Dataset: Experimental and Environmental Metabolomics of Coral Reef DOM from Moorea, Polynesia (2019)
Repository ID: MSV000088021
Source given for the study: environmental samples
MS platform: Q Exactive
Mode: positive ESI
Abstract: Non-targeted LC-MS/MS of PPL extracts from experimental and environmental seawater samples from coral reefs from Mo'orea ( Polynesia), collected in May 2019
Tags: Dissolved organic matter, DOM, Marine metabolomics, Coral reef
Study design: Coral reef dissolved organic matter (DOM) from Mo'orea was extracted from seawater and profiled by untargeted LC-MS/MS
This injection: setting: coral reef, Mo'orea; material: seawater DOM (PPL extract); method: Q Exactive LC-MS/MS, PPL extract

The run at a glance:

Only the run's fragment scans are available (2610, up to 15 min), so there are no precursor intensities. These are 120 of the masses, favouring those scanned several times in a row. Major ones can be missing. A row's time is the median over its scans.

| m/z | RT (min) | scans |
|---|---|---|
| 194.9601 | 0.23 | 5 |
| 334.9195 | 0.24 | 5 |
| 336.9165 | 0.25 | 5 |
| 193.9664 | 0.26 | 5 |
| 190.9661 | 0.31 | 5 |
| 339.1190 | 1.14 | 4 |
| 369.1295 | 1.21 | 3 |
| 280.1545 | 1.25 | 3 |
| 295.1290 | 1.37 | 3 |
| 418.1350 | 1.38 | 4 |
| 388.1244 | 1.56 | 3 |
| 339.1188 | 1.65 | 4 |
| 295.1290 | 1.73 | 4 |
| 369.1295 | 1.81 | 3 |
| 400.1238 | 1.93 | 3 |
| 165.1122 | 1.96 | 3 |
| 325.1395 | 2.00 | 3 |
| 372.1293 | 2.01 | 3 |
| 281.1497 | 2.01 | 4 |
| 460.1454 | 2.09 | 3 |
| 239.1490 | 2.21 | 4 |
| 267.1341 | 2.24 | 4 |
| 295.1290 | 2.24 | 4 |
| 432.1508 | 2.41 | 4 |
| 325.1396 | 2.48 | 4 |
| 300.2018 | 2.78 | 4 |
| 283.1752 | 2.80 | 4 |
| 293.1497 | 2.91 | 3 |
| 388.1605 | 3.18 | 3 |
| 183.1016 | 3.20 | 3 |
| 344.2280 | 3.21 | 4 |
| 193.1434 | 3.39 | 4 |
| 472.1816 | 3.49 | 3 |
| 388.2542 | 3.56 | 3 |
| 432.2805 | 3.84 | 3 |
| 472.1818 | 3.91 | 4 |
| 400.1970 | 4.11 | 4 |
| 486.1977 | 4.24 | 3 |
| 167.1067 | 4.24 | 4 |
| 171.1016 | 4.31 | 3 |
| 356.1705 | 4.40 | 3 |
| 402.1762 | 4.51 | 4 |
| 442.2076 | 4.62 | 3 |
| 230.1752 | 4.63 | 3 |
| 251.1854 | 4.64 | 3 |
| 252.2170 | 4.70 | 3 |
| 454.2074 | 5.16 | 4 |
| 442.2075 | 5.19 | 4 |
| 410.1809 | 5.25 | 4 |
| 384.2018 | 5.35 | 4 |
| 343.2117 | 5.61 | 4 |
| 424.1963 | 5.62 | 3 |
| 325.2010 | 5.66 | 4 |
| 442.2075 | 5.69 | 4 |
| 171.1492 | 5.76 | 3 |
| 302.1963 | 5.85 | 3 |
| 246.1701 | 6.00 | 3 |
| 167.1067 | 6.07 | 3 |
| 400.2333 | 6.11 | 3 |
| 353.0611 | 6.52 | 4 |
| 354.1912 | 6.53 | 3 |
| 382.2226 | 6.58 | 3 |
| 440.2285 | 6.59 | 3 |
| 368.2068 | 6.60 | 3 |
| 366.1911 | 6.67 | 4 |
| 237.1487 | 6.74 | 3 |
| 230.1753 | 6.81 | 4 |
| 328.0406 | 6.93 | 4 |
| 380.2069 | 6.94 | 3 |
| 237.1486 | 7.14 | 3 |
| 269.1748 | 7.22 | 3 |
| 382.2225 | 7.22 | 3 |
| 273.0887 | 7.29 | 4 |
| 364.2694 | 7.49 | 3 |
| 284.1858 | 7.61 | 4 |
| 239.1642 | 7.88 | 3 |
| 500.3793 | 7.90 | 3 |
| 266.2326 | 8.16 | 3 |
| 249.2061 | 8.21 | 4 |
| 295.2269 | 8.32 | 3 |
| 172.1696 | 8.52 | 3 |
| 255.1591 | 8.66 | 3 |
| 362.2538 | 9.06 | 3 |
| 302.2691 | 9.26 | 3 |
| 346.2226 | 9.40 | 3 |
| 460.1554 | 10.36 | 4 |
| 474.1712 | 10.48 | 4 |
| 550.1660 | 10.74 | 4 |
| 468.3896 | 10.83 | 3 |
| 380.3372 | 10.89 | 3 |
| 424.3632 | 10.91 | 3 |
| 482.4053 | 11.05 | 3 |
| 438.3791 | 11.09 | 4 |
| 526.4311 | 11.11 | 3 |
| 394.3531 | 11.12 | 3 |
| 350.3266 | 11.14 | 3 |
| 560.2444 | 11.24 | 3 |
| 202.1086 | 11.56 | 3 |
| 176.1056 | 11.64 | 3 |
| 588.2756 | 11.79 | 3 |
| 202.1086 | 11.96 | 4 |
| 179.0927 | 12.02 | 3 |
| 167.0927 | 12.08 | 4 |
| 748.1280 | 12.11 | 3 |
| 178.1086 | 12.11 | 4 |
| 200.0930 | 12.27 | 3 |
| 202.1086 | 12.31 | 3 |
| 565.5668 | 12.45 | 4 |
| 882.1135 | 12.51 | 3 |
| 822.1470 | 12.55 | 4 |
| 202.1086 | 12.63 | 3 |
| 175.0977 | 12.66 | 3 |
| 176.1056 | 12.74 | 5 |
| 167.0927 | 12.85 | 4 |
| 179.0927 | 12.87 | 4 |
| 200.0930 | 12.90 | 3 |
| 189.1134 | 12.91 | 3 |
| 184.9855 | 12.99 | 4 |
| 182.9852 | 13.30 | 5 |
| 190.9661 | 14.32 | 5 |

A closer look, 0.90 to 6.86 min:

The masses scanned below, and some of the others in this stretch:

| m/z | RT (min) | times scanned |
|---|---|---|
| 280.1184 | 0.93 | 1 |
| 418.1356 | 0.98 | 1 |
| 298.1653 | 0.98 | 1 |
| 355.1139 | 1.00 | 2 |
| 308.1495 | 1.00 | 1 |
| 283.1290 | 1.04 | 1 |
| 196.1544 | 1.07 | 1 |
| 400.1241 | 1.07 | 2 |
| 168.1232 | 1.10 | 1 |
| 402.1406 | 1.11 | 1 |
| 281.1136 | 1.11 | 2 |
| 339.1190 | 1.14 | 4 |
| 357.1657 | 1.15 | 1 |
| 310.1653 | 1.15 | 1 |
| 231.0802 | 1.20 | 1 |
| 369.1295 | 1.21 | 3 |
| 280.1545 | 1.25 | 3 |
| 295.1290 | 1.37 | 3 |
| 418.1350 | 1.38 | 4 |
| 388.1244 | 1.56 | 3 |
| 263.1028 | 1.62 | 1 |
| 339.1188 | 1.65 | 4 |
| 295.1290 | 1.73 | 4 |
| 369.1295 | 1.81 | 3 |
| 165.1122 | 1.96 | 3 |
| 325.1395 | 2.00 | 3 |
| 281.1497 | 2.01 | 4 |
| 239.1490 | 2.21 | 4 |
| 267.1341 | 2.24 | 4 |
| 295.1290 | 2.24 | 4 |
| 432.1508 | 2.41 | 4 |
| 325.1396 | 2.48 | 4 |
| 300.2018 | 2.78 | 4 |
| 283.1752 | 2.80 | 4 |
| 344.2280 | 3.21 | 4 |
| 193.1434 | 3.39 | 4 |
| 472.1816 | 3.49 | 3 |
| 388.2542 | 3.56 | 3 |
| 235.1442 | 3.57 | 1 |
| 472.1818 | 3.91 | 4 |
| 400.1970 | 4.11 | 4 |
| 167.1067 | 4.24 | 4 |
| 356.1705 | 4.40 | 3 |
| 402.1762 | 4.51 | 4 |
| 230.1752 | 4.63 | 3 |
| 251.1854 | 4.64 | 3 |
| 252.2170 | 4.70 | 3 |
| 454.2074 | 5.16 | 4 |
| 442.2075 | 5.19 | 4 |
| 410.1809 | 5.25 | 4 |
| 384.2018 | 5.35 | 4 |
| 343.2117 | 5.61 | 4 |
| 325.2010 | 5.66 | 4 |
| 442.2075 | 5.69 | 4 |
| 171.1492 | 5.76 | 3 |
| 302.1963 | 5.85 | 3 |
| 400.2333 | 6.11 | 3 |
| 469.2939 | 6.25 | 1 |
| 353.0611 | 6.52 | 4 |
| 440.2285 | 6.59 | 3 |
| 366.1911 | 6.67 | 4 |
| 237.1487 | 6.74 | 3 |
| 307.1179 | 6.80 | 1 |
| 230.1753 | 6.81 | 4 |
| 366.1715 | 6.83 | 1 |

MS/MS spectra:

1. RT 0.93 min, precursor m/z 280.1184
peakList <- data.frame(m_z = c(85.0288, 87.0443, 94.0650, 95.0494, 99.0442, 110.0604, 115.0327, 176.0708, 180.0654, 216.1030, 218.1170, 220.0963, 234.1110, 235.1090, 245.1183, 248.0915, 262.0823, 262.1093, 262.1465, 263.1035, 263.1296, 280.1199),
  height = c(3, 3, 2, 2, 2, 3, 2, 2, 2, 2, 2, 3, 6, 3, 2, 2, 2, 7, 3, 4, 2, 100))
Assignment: Losses from the precursor: CH4O to 248.0915, C2H4O2 to 220.0963, CH2O2 + H2O to 216.1030. Small ions: 110.0604 C6H8NO+, 99.0442 C5H7O2+, 95.0494 C6H7O+, 94.0650 C6H8N+, 87.0443 C4H7O2+, 85.0288 C4H5O2+. No confident formula. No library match.

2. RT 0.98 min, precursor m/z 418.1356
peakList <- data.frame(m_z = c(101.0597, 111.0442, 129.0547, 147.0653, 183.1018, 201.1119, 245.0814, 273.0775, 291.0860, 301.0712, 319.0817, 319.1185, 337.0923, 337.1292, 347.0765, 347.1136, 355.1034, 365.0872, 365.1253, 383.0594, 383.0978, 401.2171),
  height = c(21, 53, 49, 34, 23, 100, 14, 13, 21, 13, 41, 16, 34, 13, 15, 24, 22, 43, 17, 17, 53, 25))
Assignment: Likely formula C17H20O11 ([M+NH4]+, ion C17H24NO11+).
Annotated peaks:
  m/z 101.0597 C5H9O2+
  m/z 111.0442 C6H7O2+
  m/z 129.0547 C6H9O3+
  m/z 147.0653 C6H11O4+
  m/z 183.1018 C10H15O3+
  m/z 201.1119 C10H17O4+
  m/z 245.0814 C14H13O4+
  m/z 291.0860 C15H15O6+
  m/z 301.0712 C16H13O6+
  m/z 319.0817 C16H15O7+
  m/z 337.0923 C16H17O8+
  m/z 347.0765 C17H15O8+
  m/z 355.1034 C16H19O9+ (CH5NO2 lost)
  m/z 365.0872 C17H17O9+ (2 H2O + NH3 lost)
  m/z 383.0978 C17H19O10+ (H2O + NH3 lost)

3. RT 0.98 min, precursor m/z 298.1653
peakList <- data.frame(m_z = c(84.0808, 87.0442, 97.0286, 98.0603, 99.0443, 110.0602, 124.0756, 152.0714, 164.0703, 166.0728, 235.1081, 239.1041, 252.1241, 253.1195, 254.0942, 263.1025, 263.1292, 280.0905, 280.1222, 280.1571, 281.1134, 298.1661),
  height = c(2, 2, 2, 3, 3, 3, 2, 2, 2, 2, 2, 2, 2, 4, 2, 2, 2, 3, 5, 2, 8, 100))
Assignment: Ion formula probably C15H24NO5+. A better scan would help confirm this.
Annotated peaks:
  m/z 84.0808 C5H10N+
  m/z 87.0442 C4H7O2+
  m/z 97.0286 C5H5O2+
  m/z 98.0603 C5H8NO+
  m/z 99.0443 C5H7O2+
  m/z 110.0602 C6H8NO+
  m/z 124.0756 C7H10NO+
  m/z 152.0714 C8H10NO2+
  m/z 164.0703 C9H10NO2+
  m/z 252.1241 C13H18NO4+ (C2H6O lost)
  m/z 298.1661 C15H24NO5+ (precursor)
Ranked candidates for C15H20O5 [M+NH4]+:
  C=C1C(=O)OC2C1CCC(C)C1(CCC(=O)O1)C2(C)O, p=0.09
  C=C1C(=O)OC2C1CCC(C)C1(O)C(O)CC(=O)C21C, p=0.04
  something else, p=0.87

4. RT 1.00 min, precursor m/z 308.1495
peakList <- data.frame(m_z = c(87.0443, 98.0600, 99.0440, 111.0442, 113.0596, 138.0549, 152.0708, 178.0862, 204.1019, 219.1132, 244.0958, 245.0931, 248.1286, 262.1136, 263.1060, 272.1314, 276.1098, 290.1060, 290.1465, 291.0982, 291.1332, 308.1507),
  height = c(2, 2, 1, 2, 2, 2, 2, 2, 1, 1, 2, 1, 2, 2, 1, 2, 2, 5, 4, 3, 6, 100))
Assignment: Ion formula probably C16H22NO5+. A better scan would help confirm this.
Annotated peaks:
  m/z 87.0443 C4H7O2+
  m/z 98.0600 C5H8NO+
  m/z 99.0440 C5H7O2+
  m/z 111.0442 C6H7O2+
  m/z 113.0596 C6H9O2+
  m/z 138.0549 C7H8NO2+
  m/z 152.0708 C8H10NO2+
  m/z 178.0862 C10H12NO2+
  m/z 204.1019 C12H14NO2+
  m/z 248.1286 C14H18NO3+ (C2H4O2 lost)
  m/z 308.1507 C16H22NO5+ (precursor)

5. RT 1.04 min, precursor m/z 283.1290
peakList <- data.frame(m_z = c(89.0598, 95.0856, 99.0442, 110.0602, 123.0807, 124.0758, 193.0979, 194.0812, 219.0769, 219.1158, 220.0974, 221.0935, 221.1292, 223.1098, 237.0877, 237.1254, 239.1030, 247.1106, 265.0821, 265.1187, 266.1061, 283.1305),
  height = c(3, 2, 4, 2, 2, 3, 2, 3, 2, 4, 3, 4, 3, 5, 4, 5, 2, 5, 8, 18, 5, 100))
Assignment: Likely formula C13H18N2O5 ([M+H]+, ion C13H19N2O5+).
Annotated peaks:
  m/z 89.0598 C4H9O2+
  m/z 95.0856 C7H11+
  m/z 99.0442 C5H7O2+
  m/z 110.0602 C6H8NO+
  m/z 123.0807 C8H11O+
  m/z 124.0758 C7H10NO+
  m/z 193.0979 C10H13N2O2+ (C3H6O3 lost)
  m/z 194.0812 C10H12NO3+ (C3H7NO2 lost)
  m/z 219.0769 C11H11N2O3+
  m/z 220.0974 C12H14NO3+ (CH5NO2 lost)
  m/z 221.1292 C12H17N2O2+ (CH2O3 lost)
  m/z 237.0877 C11H13N2O4+ (C2H6O lost)
  m/z 239.1030 C11H15N2O4+ (C2H4O lost)
  m/z 265.1187 C13H17N2O4+ (H2O lost)
  m/z 283.1305 C13H19N2O5+ (precursor)

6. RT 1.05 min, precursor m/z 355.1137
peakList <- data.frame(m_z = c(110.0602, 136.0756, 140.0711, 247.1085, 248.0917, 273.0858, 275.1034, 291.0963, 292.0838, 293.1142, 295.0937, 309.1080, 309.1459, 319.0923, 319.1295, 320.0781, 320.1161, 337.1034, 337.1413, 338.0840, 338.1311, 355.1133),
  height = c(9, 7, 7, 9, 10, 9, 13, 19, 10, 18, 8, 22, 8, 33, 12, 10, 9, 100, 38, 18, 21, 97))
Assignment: Likely formula C15H18N2O8 ([M+H]+, ion C15H19N2O8+).
Annotated peaks:
  m/z 110.0602 C6H8NO+
  m/z 136.0756 C8H10NO+
  m/z 140.0711 C7H10NO2+
  m/z 247.1085 C13H15N2O3+
  m/z 248.0917 C13H14NO4+
  m/z 275.1034 C14H15N2O4+ (CH4O4 lost)
  m/z 293.1142 C14H17N2O5+ (CH2O3 lost)
  m/z 309.1080 C14H17N2O6+ (CH2O2 lost)
  m/z 319.0923 C15H15N2O6+ (2 H2O lost)
  m/z 337.1034 C15H17N2O7+ (H2O lost)
  m/z 355.1133 C15H19N2O8+ (precursor)

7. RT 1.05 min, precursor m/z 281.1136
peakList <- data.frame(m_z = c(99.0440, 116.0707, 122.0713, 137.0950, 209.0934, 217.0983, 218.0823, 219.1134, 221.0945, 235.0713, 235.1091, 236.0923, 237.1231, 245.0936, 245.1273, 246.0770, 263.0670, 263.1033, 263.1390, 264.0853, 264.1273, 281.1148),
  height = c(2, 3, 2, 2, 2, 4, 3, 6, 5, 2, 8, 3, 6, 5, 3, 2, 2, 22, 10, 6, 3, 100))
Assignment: Composition C13H17N2O5+; not identified further. A better scan would help confirm this.
Annotated peaks:
  m/z 99.0440 C5H7O2+
  m/z 116.0707 C5H10NO2+
  m/z 217.0983 C12H13N2O2+ (CH2O2 + H2O lost)
  m/z 218.0823 C12H12NO3+ (CH5NO2 lost)
  m/z 219.1134 C12H15N2O2+ (CH2O3 lost)
  m/z 235.0713 C11H11N2O4+ (C2H6O lost)
  m/z 236.0923 C12H14NO4+ (CH3NO lost)
  m/z 237.1231 C12H17N2O3+ (CO2 lost)
  m/z 246.0770 C13H12NO4+ (H2O + NH3 lost)
  m/z 263.1033 C13H15N2O4+ (H2O lost)
  m/z 281.1148 C13H17N2O5+ (precursor)

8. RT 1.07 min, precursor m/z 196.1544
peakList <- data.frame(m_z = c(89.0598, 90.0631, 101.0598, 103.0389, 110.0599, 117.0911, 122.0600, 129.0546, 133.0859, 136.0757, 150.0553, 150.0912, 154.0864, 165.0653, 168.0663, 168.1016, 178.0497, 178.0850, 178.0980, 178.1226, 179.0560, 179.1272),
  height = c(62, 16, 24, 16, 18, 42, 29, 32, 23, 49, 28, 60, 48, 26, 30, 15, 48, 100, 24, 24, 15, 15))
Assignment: Ion formula probably C8H22NO4+. A better scan would help confirm this.

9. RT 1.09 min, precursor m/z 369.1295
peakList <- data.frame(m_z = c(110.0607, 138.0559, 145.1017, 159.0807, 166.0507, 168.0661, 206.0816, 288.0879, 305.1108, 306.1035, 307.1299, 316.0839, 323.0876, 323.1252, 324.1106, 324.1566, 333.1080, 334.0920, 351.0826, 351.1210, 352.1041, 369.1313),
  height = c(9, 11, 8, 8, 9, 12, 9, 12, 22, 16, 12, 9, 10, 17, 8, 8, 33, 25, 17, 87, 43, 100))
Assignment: Composition C16H21N2O8+; not identified further. A better scan would help confirm this.

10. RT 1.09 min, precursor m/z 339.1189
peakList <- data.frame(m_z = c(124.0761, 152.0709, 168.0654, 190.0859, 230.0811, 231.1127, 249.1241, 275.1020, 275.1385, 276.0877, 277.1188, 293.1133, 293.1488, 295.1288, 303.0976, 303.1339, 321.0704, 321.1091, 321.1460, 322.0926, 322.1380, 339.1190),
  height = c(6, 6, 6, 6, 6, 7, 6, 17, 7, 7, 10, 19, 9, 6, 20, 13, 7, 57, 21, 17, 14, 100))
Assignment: Likely formula C15H18N2O7 ([M+H]+, ion C15H19N2O7+).
Annotated peaks:
  m/z 124.0761 C7H10NO+
  m/z 152.0709 C8H10NO2+
  m/z 168.0654 C8H10NO3+
  m/z 190.0859 C11H12NO2+
  m/z 230.0811 C13H12NO3+
  m/z 231.1127 C13H15N2O2+
  m/z 249.1241 C13H17N2O3+ (C2H2O4 lost)
  m/z 275.1020 C14H15N2O4+ (CH2O2 + H2O lost)
  m/z 276.0877 C14H14NO5+ (CH5NO2 lost)
  m/z 277.1188 C14H17N2O4+ (CH2O3 lost)
  m/z 293.1133 C14H17N2O5+ (CH2O2 lost)
  m/z 295.1288 C14H19N2O5+ (CO2 lost)
  m/z 303.0976 C15H15N2O5+ (2 H2O lost)
  m/z 321.1091 C15H17N2O6+ (H2O lost)
  m/z 322.0926 C15H16NO7+ (NH3 lost)
  m/z 339.1190 C15H19N2O7+ (precursor)

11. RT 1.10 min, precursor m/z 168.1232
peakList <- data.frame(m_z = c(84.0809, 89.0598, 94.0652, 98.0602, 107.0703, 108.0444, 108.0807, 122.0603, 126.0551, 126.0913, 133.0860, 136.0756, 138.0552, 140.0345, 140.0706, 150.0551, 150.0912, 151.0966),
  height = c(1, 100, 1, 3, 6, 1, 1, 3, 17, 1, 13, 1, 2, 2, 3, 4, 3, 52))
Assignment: Likely Triethylene glycol, OCCOCCOCCO (C6H14O4, [M+NH4]+). Class: Organooxygen compounds.
Annotated peaks:
  m/z 89.0598 C4H9O2+
  m/z 107.0703 C4H11O3+ (C2H7NO lost)
  m/z 133.0860 C6H13O3+ (H2O + NH3 lost)
  m/z 151.0966 C6H15O4+ (NH3 lost)
Ranked candidates for C6H14O4 [M+NH4]+:
  Triethylene glycol, OCCOCCOCCO, p=0.81
  something else, p=0.19

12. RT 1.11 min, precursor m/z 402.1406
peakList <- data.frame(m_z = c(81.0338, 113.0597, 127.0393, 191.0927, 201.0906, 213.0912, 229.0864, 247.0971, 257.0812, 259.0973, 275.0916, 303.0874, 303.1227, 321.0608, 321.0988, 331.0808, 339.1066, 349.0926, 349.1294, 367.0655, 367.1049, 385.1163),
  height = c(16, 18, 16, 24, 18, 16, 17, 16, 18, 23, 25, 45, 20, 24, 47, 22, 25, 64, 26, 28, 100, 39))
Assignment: Likely formula C17H20O10 ([M+NH4]+, ion C17H24NO10+).
Annotated peaks:
  m/z 81.0338 C5H5O+
  m/z 113.0597 C6H9O2+
  m/z 127.0393 C6H7O3+
  m/z 201.0906 C13H13O2+
  m/z 213.0912 C14H13O2+
  m/z 229.0864 C14H13O3+
  m/z 247.0971 C14H15O4+
  m/z 257.0812 C15H13O4+
  m/z 259.0973 C15H15O4+
  m/z 275.0916 C15H15O5+
  m/z 303.0874 C16H15O6+
  m/z 321.0608 C15H13O8+
  m/z 331.0808 C17H15O7+
  m/z 349.0926 C17H17O8+ (2 H2O + NH3 lost)

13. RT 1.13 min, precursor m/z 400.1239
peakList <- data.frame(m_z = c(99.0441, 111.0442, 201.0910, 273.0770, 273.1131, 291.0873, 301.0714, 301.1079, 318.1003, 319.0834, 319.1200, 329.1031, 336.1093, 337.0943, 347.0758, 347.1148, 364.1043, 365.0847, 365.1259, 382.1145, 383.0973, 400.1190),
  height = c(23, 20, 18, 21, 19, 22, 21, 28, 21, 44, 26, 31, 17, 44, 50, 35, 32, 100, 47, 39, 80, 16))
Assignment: Ion formula probably C17H22NO10+.

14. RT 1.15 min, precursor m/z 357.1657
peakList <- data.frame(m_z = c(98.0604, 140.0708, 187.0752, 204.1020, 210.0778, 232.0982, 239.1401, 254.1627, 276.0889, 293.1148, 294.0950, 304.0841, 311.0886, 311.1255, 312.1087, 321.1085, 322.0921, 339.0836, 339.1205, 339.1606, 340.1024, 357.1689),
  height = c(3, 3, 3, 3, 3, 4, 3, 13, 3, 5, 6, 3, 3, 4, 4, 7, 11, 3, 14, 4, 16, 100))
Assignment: Losses from the precursor: C2H7N to 312.1087. Small ions: 140.0708 C7H10NO2+, 98.0604 C5H8NO+. No confident formula. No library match.

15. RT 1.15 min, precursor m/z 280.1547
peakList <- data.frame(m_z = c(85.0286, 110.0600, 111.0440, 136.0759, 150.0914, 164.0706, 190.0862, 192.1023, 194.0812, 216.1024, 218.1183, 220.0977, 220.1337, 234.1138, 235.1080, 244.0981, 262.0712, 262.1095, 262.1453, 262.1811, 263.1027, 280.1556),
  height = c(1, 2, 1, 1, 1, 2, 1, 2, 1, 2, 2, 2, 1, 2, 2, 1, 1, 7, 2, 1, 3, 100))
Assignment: Ion formula probably C15H22NO4+.
Annotated peaks:
  m/z 85.0286 C4H5O2+
  m/z 110.0600 C6H8NO+
  m/z 111.0440 C6H7O2+
  m/z 136.0759 C8H10NO+
  m/z 150.0914 C9H12NO+
  m/z 164.0706 C9H10NO2+
  m/z 190.0862 C11H12NO2+ (C4H10O2 lost)
  m/z 192.1023 C11H14NO2+ (C4H8O2 lost)
  m/z 194.0812 C10H12NO3+ (C5H10O lost)
  m/z 216.1024 C13H14NO2+
  m/z 218.1183 C13H16NO2+ (C2H6O2 lost)
  m/z 220.0977 C12H14NO3+ (C3H8O lost)
  m/z 220.1337 C13H18NO2+ (C2H4O2 lost)
  m/z 280.1556 C15H22NO4+ (precursor)

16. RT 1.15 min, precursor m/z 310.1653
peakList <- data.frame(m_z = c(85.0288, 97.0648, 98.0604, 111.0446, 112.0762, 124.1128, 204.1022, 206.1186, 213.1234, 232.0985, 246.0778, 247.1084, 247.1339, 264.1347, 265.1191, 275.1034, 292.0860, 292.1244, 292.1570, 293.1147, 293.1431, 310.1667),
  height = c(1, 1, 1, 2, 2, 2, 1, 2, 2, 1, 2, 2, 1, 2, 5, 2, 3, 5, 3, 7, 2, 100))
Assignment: Composition C16H24NO5+; not identified further. This ion alone may not settle the call.

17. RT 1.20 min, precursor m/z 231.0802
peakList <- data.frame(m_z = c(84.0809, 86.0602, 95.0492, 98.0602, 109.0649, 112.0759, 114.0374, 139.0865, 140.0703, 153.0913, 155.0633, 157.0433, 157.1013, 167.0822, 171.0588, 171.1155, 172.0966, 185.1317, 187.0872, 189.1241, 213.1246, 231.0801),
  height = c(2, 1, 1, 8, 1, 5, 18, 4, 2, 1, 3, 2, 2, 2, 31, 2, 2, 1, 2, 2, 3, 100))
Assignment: Losses from the precursor: C2H4O2 to 171.0588. Tentative formulas, best first: C9H15N2O3S+ 0.76. Top candidate: [M+H]+ of C9H14N2O3S. Under C9H15N2O3S+: fragments: 172.0966 C8H14NO3+, 171.0588 C7H11N2OS+, 167.0822 C8H11N2O2+, 157.0433 C6H9N2OS+, 155.0633 C7H11N2S+, 153.0913 C9H13O2+, 140.0703 C7H10NO2+, 139.0865 C7H11N2O+, 114.0374 C5H8NS+, 112.0759 C6H10NO+, 109.0649 C7H9O+, 98.0602 C5H8NO+, 95.0492 C6H7O+, 86.0602 C4H8NO+, 84.0809 C5H10N+. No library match.

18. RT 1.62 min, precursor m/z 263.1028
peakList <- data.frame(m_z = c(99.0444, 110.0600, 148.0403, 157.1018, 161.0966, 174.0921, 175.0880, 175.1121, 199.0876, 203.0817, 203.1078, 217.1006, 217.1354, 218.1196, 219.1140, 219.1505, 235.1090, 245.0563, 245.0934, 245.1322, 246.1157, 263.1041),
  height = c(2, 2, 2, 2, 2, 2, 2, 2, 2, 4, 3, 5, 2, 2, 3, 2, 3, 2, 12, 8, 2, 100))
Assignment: Ion formula probably C13H15N2O4+.

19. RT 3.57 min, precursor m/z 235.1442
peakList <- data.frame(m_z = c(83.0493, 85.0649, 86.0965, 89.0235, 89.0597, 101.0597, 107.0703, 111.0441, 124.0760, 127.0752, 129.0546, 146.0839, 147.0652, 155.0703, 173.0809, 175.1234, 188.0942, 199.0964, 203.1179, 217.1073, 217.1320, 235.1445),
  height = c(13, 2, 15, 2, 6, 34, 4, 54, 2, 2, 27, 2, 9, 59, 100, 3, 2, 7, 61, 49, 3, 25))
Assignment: Composition C13H19N2O2+; not identified further. A better scan would help confirm this. Much of the strong signal is not assigned to this ion.

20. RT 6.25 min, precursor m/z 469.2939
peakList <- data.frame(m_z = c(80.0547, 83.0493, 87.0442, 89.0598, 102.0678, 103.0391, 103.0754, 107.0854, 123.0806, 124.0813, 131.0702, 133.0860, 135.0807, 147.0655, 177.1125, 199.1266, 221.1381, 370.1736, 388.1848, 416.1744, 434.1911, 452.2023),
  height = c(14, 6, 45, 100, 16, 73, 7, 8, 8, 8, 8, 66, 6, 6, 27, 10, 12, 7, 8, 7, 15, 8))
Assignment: Small ions: 147.0655 C6H11O4+, 135.0807 C9H11O+, 133.0860 C6H13O3+, 131.0702 C6H11O3+, 123.0806 C8H11O+, 107.0854 C8H11+, 103.0754 C5H11O2+, 103.0391 C4H7O3+, 89.0598 C4H9O2+, 87.0442 C4H7O2+, 83.0493 C5H7O+. Possible markers: 133.0860 (polyethylene glycol unit), 89.0598 (polyethylene glycol unit). No confident formula. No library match.

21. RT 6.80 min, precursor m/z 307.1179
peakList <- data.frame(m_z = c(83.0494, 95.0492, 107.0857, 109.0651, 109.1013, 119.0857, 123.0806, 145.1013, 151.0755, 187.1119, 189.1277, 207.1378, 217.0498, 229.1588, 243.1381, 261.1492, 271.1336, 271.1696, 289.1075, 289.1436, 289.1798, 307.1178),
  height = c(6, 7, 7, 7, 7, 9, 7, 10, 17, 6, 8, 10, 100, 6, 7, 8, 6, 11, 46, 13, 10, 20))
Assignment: Composition C16H19O6+; not identified further. A better scan would help confirm this.
Annotated peaks:
  m/z 83.0494 C5H7O+
  m/z 95.0492 C6H7O+
  m/z 107.0857 C8H11+
  m/z 109.0651 C7H9O+
  m/z 109.1013 C8H13+
  m/z 119.0857 C9H11+
  m/z 123.0806 C8H11O+
  m/z 145.1013 C11H13+
  m/z 151.0755 C9H11O2+
  m/z 187.1119 C13H15O+
  m/z 189.1277 C13H17O+
  m/z 207.1378 C13H19O2+ (C3O4 lost)
  m/z 217.0498 C12H9O4+ (C4H10O2 lost)
  m/z 289.1075 C16H17O5+ (H2O lost)
  m/z 307.1178 C16H19O6+ (precursor)

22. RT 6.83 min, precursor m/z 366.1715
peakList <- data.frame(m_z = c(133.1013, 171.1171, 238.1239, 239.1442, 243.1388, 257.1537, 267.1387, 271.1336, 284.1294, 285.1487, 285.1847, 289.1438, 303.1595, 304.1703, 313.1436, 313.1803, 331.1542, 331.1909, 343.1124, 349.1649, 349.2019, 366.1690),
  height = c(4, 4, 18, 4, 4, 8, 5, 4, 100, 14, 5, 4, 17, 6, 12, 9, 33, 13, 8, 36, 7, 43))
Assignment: Likely formula C17H29NO4S ([M+Na]+, ion C17H29NNaO4S+). This ion alone may not settle the call.
Annotated peaks:
  m/z 133.1013 C10H13+
  m/z 238.1239 C11H21NNaOS+
  m/z 239.1442 C12H24NaOS+
  m/z 257.1537 C17H21O2+
  m/z 267.1387 C13H24NaO2S+ (C4H5NO2 lost)
  m/z 284.1294 C12H23NNaO3S+ (C5H6O lost)
  m/z 285.1487 C13H26NaO3S+ (C4H3NO lost)
  m/z 289.1438 C12H26NaO4S+ (C5H3N lost)
  m/z 304.1703 C16H27NNaOS+ (CH2O3 lost)
  m/z 366.1690 C17H29NNaO4S+ (precursor)

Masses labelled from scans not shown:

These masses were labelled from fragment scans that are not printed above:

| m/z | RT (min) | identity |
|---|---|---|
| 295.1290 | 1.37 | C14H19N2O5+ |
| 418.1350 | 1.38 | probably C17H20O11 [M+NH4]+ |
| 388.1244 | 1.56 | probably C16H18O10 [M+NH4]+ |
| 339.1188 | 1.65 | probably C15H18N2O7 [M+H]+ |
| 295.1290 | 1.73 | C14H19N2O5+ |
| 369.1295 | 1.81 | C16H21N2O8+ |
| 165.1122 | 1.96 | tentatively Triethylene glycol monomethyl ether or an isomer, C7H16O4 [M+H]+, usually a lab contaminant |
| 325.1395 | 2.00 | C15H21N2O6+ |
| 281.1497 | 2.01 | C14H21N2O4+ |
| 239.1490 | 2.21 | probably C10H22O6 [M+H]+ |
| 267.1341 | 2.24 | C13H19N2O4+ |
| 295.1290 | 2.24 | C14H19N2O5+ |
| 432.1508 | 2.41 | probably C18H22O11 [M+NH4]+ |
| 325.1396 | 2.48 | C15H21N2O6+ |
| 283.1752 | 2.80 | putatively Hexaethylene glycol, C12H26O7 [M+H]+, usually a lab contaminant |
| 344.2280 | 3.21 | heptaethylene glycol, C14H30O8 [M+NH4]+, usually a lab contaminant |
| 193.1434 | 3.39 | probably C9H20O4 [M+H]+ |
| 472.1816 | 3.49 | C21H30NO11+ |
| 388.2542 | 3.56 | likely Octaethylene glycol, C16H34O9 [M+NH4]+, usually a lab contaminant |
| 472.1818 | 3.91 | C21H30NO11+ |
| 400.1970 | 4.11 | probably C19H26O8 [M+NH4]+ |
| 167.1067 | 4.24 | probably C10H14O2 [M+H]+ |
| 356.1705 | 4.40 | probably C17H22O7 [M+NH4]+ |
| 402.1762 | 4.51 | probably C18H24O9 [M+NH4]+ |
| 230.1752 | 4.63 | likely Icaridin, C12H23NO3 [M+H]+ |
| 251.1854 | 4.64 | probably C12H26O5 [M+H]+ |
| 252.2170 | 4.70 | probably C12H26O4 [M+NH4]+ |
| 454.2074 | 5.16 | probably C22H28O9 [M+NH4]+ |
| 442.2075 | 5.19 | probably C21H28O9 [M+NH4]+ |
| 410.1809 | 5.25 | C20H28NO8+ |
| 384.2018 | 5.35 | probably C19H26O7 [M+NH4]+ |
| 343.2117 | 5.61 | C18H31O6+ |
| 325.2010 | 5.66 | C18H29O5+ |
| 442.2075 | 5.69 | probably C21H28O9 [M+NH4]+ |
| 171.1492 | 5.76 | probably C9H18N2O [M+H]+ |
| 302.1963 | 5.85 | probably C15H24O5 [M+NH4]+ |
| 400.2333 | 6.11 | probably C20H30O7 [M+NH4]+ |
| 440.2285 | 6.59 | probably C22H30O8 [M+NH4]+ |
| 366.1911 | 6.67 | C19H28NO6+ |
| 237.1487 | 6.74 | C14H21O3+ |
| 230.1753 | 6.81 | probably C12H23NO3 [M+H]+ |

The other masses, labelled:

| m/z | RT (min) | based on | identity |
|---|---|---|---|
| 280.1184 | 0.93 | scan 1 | unlabelled |
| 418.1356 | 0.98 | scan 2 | probably C17H20O11 [M+NH4]+ |
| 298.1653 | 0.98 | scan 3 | tentatively C15H24NO5+ |
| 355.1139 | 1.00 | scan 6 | probably C15H18N2O8 [M+H]+ |
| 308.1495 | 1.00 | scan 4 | tentatively C16H22NO5+ |
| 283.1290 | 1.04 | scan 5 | probably C13H18N2O5 [M+H]+ |
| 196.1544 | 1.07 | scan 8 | tentatively C8H22NO4+ |
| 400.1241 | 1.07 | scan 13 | tentatively C17H22NO10+ |
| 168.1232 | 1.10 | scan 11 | likely Triethylene glycol, C6H14O4 [M+NH4]+, usually a lab contaminant |
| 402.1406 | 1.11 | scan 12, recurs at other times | probably C17H20O10 [M+NH4]+ (perhaps background, or a peak's tail) |
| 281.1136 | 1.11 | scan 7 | probably C13H17N2O5+ |
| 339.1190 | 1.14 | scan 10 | probably C15H18N2O7 [M+H]+ |
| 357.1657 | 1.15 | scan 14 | unlabelled |
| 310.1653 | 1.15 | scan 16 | probably C16H24NO5+ |
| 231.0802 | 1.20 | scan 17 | unlabelled |
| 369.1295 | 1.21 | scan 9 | probably C16H21N2O8+ |
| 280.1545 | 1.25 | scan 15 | tentatively C15H22NO4+ |
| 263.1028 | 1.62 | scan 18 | tentatively C13H15N2O4+ |
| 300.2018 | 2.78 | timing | probably [M+NH4]+ of the molecule that gives 283.1752 (putatively Hexaethylene glycol), usually a lab contaminant |
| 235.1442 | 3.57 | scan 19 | probably C13H19N2O2+ (the spectrum may be mixed) |
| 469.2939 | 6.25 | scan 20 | unlabelled |
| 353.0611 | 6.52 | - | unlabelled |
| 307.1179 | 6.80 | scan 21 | probably C16H19O6+ |
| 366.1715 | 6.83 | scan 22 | probably C17H29NO4S [M+Na]+ |

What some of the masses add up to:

- At 2.80 min, 2 masses probably come from one molecule, putatively Hexaethylene glycol (C12H26O7), usually a lab contaminant: 283.1752 [M+H]+ and 300.2018 [M+NH4]+.